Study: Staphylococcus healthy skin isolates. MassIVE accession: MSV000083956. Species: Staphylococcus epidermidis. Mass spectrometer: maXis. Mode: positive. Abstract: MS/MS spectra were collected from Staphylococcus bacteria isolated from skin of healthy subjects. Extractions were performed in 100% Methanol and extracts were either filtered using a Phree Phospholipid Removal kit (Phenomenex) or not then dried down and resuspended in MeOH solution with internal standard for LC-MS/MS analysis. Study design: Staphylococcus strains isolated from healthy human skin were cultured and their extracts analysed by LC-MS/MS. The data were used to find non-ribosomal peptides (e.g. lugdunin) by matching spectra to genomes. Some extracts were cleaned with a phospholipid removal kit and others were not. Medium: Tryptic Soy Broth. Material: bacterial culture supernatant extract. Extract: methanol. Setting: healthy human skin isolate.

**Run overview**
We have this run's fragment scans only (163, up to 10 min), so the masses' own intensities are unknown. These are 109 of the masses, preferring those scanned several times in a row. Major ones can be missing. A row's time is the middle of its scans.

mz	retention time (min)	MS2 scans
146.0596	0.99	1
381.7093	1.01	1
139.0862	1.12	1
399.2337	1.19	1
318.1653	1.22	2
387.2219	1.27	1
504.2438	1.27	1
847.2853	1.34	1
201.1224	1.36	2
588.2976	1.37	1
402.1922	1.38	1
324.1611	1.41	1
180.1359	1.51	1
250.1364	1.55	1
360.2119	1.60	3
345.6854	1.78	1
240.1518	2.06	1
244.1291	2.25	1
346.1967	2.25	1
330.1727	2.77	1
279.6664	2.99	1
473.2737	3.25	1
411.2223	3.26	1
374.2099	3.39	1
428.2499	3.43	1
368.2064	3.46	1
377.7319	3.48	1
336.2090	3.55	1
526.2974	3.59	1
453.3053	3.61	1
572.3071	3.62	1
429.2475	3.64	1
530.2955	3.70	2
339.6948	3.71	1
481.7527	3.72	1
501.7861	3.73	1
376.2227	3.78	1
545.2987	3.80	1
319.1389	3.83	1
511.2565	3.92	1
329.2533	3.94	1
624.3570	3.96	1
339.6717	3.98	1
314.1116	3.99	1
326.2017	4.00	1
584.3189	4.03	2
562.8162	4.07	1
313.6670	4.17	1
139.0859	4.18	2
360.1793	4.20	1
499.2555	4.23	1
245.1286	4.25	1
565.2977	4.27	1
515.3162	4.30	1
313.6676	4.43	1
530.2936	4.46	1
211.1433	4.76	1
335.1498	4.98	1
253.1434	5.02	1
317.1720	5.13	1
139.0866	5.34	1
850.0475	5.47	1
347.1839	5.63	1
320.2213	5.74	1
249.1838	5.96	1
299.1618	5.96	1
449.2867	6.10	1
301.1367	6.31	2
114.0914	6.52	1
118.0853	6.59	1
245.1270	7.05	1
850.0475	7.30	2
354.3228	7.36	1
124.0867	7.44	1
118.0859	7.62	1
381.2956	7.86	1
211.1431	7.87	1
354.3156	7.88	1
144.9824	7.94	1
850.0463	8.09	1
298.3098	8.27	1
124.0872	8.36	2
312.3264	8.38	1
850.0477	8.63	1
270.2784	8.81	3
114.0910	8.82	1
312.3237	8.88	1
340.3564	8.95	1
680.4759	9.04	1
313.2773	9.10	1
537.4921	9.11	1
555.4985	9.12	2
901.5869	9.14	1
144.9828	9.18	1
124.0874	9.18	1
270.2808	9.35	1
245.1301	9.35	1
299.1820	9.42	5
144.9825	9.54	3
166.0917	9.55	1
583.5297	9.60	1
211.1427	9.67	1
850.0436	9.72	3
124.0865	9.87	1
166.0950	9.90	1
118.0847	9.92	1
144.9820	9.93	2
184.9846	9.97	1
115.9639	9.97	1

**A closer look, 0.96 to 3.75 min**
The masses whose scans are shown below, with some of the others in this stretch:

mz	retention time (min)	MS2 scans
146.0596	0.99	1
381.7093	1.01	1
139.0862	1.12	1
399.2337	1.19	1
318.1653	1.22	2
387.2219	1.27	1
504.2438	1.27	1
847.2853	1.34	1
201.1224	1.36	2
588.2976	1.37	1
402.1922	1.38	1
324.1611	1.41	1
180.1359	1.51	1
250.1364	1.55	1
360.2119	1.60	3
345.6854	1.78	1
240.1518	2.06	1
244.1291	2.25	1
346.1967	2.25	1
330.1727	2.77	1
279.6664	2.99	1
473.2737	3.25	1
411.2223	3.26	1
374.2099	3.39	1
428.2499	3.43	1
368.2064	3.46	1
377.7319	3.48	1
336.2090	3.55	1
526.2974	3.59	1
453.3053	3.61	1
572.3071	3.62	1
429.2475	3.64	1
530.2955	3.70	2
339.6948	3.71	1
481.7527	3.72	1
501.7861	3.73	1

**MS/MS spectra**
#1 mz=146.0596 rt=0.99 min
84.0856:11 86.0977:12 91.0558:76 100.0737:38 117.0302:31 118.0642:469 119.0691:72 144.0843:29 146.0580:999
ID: Ion formula C9H8NO+; adduct and structure open. This scan alone may not settle the call.
Peak formulas, by exact mass:
146.0580: precursor
118.0642: C8H8N+ (CO lost)
91.0558: C7H7+ (C2HNO lost)

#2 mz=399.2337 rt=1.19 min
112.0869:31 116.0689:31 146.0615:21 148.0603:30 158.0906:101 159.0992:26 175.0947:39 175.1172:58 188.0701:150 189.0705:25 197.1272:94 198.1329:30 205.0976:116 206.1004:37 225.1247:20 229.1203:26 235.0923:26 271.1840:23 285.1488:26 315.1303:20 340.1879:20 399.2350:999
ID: Best ion formula, uncertain: C17H31N6O5+. This spectrum alone may not be enough to confirm it.
Peak formulas, by exact mass:
399.2350: precursor
340.1879: C16H26N3O5+ (CH5N3 lost)
285.1488: C14H17N6O+
205.0976: C11H13N2O2+ (C6H18N4O3 lost)
197.1272: C10H17N2O2+
188.0701: C11H10NO2+
175.1172: C6H15N4O2+
146.0615: C9H8NO+
112.0869: C5H10N3+

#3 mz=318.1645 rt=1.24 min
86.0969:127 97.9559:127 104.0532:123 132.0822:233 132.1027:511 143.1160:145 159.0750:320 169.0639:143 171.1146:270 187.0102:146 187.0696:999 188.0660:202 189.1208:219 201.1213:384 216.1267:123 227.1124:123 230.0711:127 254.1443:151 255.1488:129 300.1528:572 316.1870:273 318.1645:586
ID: Best ion formula, uncertain: C13H24N3O6+. This scan alone may not settle the call.
Ranked candidates for C13H23N3O6 [M+H]+:
0.12 Glu-Gly-Ile, CCC(C)C(NC(=O)CNC(=O)C(N)CCC(=O)O)C(=O)O
0.04 Glu-Gly-Leu, CC(C)CC(NC(=O)CNC(=O)C(N)CCC(=O)O)C(=O)O
0.84 something else
Peak formulas, by exact mass:
318.1645: precursor
300.1528: C13H22N3O5+ (H2O lost)
201.1213: C9H17N2O3+ (C4H7NO3 lost)
188.0660: C6H10N3O4+ (C7H14O2 lost)
187.0696: C7H11N2O4+ (C6H13NO2 lost)
169.0639: C12H9O+
159.0750: C6H11N2O3+ (C7H13NO3 lost)
143.1160: C7H15N2O+ (C6H9NO5 lost)
132.1027: C6H14NO2+ (C7H10N2O4 lost)
132.0822: C9H10N+
86.0969: C5H12N+

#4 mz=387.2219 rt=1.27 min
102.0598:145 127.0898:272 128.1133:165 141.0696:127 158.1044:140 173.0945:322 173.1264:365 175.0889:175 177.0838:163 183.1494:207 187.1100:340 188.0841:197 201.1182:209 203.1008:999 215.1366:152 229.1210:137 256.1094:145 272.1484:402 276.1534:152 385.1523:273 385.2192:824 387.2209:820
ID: C17H31N4O6+; most likely C17H30N4O6 as [M+H]+. No structure assigned. This scan alone may not settle the call.
Peak formulas, by exact mass:
387.2209: precursor
276.1534: C11H22N3O5+ (C6H9NO lost)
272.1484: C13H22NO5+ (C4H9N3O lost)
256.1094: C14H14N3O2+
229.1210: C15H17O2+
215.1366: C10H19N2O3+ (C7H12N2O3 lost)
203.1008: C8H15N2O4+ (C9H16N2O2 lost)
183.1494: C10H19N2O+
173.1264: C8H17N2O2+
141.0696: C11H9+

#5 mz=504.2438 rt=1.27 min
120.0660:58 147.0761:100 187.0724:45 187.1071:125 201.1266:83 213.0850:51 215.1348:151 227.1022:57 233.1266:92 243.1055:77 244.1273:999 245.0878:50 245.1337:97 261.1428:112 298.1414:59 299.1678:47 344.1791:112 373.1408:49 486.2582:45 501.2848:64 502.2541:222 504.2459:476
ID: C24H34N5O7+; most likely C24H33N5O7 as [M+H]+. No structure assigned. This scan alone may not settle the call.
Ranked candidates for C24H33N5O7 [M+H]+:
0.13 NC(=O)CCC(NC(=O)C1CCCN1C(=O)C(Cc1ccc(O)cc1)NC(=O)C1CCCN1)C(=O)O (in silico)
0.87 something else
Peak formulas, by exact mass:
504.2459: precursor
373.1408: C19H21N2O6+ (C5H13N3O lost)
261.1428: C11H21N2O5+
245.1337: C19H17+
245.0878: C8H13N4O5+
227.1022: C10H15N2O4+
201.1266: C14H17O+
187.1071: C8H15N2O3+
187.0724: C7H11N2O4+
147.0761: C5H11N2O3+
120.0660: C4H10NO3+

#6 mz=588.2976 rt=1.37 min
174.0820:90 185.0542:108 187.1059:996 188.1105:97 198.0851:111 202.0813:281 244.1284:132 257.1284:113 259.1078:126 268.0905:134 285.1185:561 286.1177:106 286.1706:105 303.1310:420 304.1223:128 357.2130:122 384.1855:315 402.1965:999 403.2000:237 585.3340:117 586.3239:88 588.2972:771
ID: Best ion formula, uncertain: C24H42N7O10+.
Peak formulas, by exact mass:
588.2972: precursor
286.1706: C8H24N5O6+
286.1177: C15H16N3O3+
259.1078: C14H15N2O3+
257.1284: C15H17N2O2+

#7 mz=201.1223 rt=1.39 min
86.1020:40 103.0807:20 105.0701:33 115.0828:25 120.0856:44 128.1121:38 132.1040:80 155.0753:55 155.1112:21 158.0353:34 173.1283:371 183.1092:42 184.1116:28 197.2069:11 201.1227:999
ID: Best ion formula, uncertain: C9H17N2O3+. This scan alone may not settle the call.
Ranked candidates:
0.13 Serylleucine, CC(C)CC(NC(=O)C(N)CO)C(=O)O as [M+H-H2O]+
0.08 CC(C)CC1N=C(O)C(CO)N=C1O as [M+H]+
0.79 something else
Peak formulas, by exact mass:
201.1227: precursor
173.1283: C8H17N2O2+ (CO lost)
105.0701: C8H9+

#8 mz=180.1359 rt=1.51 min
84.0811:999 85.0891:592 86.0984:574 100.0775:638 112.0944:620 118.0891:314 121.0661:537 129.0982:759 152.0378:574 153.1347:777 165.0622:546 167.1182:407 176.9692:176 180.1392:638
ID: Best ion formula, uncertain: C11H18NO+. This scan alone may not settle the call.

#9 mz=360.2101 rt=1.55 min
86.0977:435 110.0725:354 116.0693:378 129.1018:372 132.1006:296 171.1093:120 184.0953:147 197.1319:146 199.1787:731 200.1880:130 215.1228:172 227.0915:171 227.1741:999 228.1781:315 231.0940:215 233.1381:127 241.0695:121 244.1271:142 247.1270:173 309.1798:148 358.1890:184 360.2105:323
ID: C16H30N3O6+; most likely C16H29N3O6 as [M+H]+. No structure assigned. This scan alone may not settle the call.
Ranked candidates for C16H29N3O6 [M+H]+:
0.09 Leu-Leu-Asp, CC(C)CC(N)C(=O)NC(CC(C)C)C(=O)NC(CC(=O)O)C(=O)O
0.08 Ile-Ile-Asp, CCC(C)C(N)C(=O)NC(C(=O)NC(CC(=O)O)C(=O)O)C(C)CC
0.08 Leu-Ile-Asp, CCC(C)C(NC(=O)C(N)CC(C)C)C(=O)NC(CC(=O)O)C(=O)O
0.08 Ile-Leu-Asp, CCC(C)C(N)C(=O)NC(CC(C)C)C(=O)NC(CC(=O)O)C(=O)O
0.67 something else
Peak formulas, by exact mass:
360.2105: precursor
247.1270: C10H19N2O5+ (C6H11NO lost)
244.1271: C10H18N3O4+ (C6H12O2 lost)
233.1381: C11H21O5+ (C5H9N3O lost)
227.1741: C12H23N2O2+ (C4H7NO4 lost)
227.0915: C11H15O5+ (C5H15N3O lost)
199.1787: C11H23N2O+ (C5H7NO5 lost)
197.1319: C15H17+
184.0953: C9H14NO3+ (C7H16N2O3 lost)
132.1006: C6H14NO2+
129.1018: C6H13N2O+
116.0693: C5H10NO2+
86.0977: C5H12N+

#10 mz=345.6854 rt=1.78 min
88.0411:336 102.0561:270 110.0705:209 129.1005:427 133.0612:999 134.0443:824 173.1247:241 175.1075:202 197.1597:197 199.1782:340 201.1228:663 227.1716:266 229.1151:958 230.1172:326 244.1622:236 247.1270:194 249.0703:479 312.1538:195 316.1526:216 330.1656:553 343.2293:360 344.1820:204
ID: Small ions: 102.0561 C4H8NO2+.

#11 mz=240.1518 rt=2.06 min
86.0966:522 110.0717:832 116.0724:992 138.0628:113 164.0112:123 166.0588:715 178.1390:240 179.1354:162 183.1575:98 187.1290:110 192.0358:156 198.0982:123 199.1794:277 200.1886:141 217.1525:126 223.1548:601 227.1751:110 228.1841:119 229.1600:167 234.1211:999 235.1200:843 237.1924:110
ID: Small ions: 86.0966 C5H12N+.

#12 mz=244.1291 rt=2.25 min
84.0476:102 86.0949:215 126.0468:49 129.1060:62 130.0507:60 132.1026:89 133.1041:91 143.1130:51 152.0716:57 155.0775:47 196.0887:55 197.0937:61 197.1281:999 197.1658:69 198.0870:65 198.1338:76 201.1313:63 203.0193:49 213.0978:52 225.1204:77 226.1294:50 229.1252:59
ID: Ion formula C10H18N3O4+; adduct and structure open.

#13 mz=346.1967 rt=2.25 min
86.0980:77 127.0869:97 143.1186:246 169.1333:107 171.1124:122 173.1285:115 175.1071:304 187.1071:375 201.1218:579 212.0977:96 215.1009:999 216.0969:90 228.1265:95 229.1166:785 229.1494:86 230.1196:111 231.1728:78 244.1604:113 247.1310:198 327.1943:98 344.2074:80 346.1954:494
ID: Best ion formula, uncertain: C15H28N3O6+.
Peak formulas, by exact mass:
346.1954: precursor
229.1166: C10H17N2O4+ (C5H11NO2 lost)
216.0969: C8H14N3O4+ (C7H14O2 lost)
215.1009: C9H15N2O4+ (C6H13NO2 lost)
201.1218: C9H17N2O3+ (C6H11NO3 lost)
187.1071: C8H15N2O3+ (C7H13NO3 lost)
175.1071: C7H15N2O3+ (C8H13NO3 lost)
173.1285: C8H17N2O2+ (C7H11NO4 lost)
171.1124: C8H15N2O2+ (C7H13NO4 lost)
169.1333: C9H17N2O+ (C6H11NO5 lost)
143.1186: C7H15N2O+
127.0869: C6H11N2O+
86.0980: C5H12N+

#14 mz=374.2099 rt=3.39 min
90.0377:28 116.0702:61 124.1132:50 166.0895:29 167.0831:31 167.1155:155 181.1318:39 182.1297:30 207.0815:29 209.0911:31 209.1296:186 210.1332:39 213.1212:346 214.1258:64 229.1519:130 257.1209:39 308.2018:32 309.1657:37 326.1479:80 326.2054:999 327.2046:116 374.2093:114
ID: Precursor loses CH4S to 326.2054. Small ions: 124.1132 C8H14N+, 116.0702 C5H10NO2+.

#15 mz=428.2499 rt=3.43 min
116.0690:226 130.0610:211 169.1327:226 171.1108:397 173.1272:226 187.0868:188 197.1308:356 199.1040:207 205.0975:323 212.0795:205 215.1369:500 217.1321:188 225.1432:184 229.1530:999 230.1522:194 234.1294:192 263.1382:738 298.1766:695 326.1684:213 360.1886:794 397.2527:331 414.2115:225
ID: Precursor loses C5H8 to 360.1886. Small ions: 116.0690 C5H10NO2+.

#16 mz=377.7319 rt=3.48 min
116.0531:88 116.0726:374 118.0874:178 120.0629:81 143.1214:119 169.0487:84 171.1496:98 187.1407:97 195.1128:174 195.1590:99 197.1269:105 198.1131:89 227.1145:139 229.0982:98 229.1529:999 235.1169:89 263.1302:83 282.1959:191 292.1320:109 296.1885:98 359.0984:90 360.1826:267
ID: Small ions: 118.0874 C5H12NO2+.

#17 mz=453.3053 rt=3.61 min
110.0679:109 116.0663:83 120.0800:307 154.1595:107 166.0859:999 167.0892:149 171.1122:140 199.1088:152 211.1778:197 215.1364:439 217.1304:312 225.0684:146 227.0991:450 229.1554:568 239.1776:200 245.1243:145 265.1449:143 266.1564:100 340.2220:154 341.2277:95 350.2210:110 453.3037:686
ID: Small ions: 154.1595 C10H20N+.

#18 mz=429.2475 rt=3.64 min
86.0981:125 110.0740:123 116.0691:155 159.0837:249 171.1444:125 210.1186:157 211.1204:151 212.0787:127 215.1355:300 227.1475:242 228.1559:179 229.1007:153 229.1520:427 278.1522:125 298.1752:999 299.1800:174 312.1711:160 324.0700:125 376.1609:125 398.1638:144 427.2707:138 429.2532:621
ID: Small ions: 116.0691 C5H10NO2+, 86.0981 C5H12N+.

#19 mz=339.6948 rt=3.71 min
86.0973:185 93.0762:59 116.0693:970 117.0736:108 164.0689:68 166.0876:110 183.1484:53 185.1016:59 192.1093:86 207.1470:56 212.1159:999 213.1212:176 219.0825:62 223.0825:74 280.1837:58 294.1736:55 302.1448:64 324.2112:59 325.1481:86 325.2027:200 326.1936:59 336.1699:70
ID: Small ions: 116.0693 C5H10NO2+, 86.0973 C5H12N+.

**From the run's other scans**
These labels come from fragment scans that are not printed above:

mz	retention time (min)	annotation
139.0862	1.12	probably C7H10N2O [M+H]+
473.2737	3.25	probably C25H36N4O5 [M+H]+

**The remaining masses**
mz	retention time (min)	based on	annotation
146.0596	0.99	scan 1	probably C9H8NO+
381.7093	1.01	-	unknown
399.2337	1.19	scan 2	tentatively C17H31N6O5+
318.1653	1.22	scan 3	tentatively C13H24N3O6+
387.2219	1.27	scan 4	probably C17H30N4O6 [M+H]+
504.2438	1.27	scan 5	probably C24H33N5O7 [M+H]+
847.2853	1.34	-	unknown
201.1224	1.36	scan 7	tentatively C9H17N2O3+
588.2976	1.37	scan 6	tentatively C24H42N7O10+
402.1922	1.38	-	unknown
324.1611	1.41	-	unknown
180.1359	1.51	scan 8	tentatively C11H18NO+
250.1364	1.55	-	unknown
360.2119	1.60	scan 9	probably C16H29N3O6 [M+H]+
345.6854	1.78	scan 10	unknown
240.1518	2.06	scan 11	unknown
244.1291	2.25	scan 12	probably C10H18N3O4+
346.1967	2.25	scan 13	tentatively C15H28N3O6+
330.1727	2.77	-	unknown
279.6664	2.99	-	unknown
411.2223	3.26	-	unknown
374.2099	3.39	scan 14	unknown
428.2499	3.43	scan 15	unknown
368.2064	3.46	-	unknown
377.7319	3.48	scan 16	unknown
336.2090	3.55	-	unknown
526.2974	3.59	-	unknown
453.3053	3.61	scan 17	unknown
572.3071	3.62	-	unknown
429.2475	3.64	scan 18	unknown
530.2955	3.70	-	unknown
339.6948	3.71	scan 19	unknown
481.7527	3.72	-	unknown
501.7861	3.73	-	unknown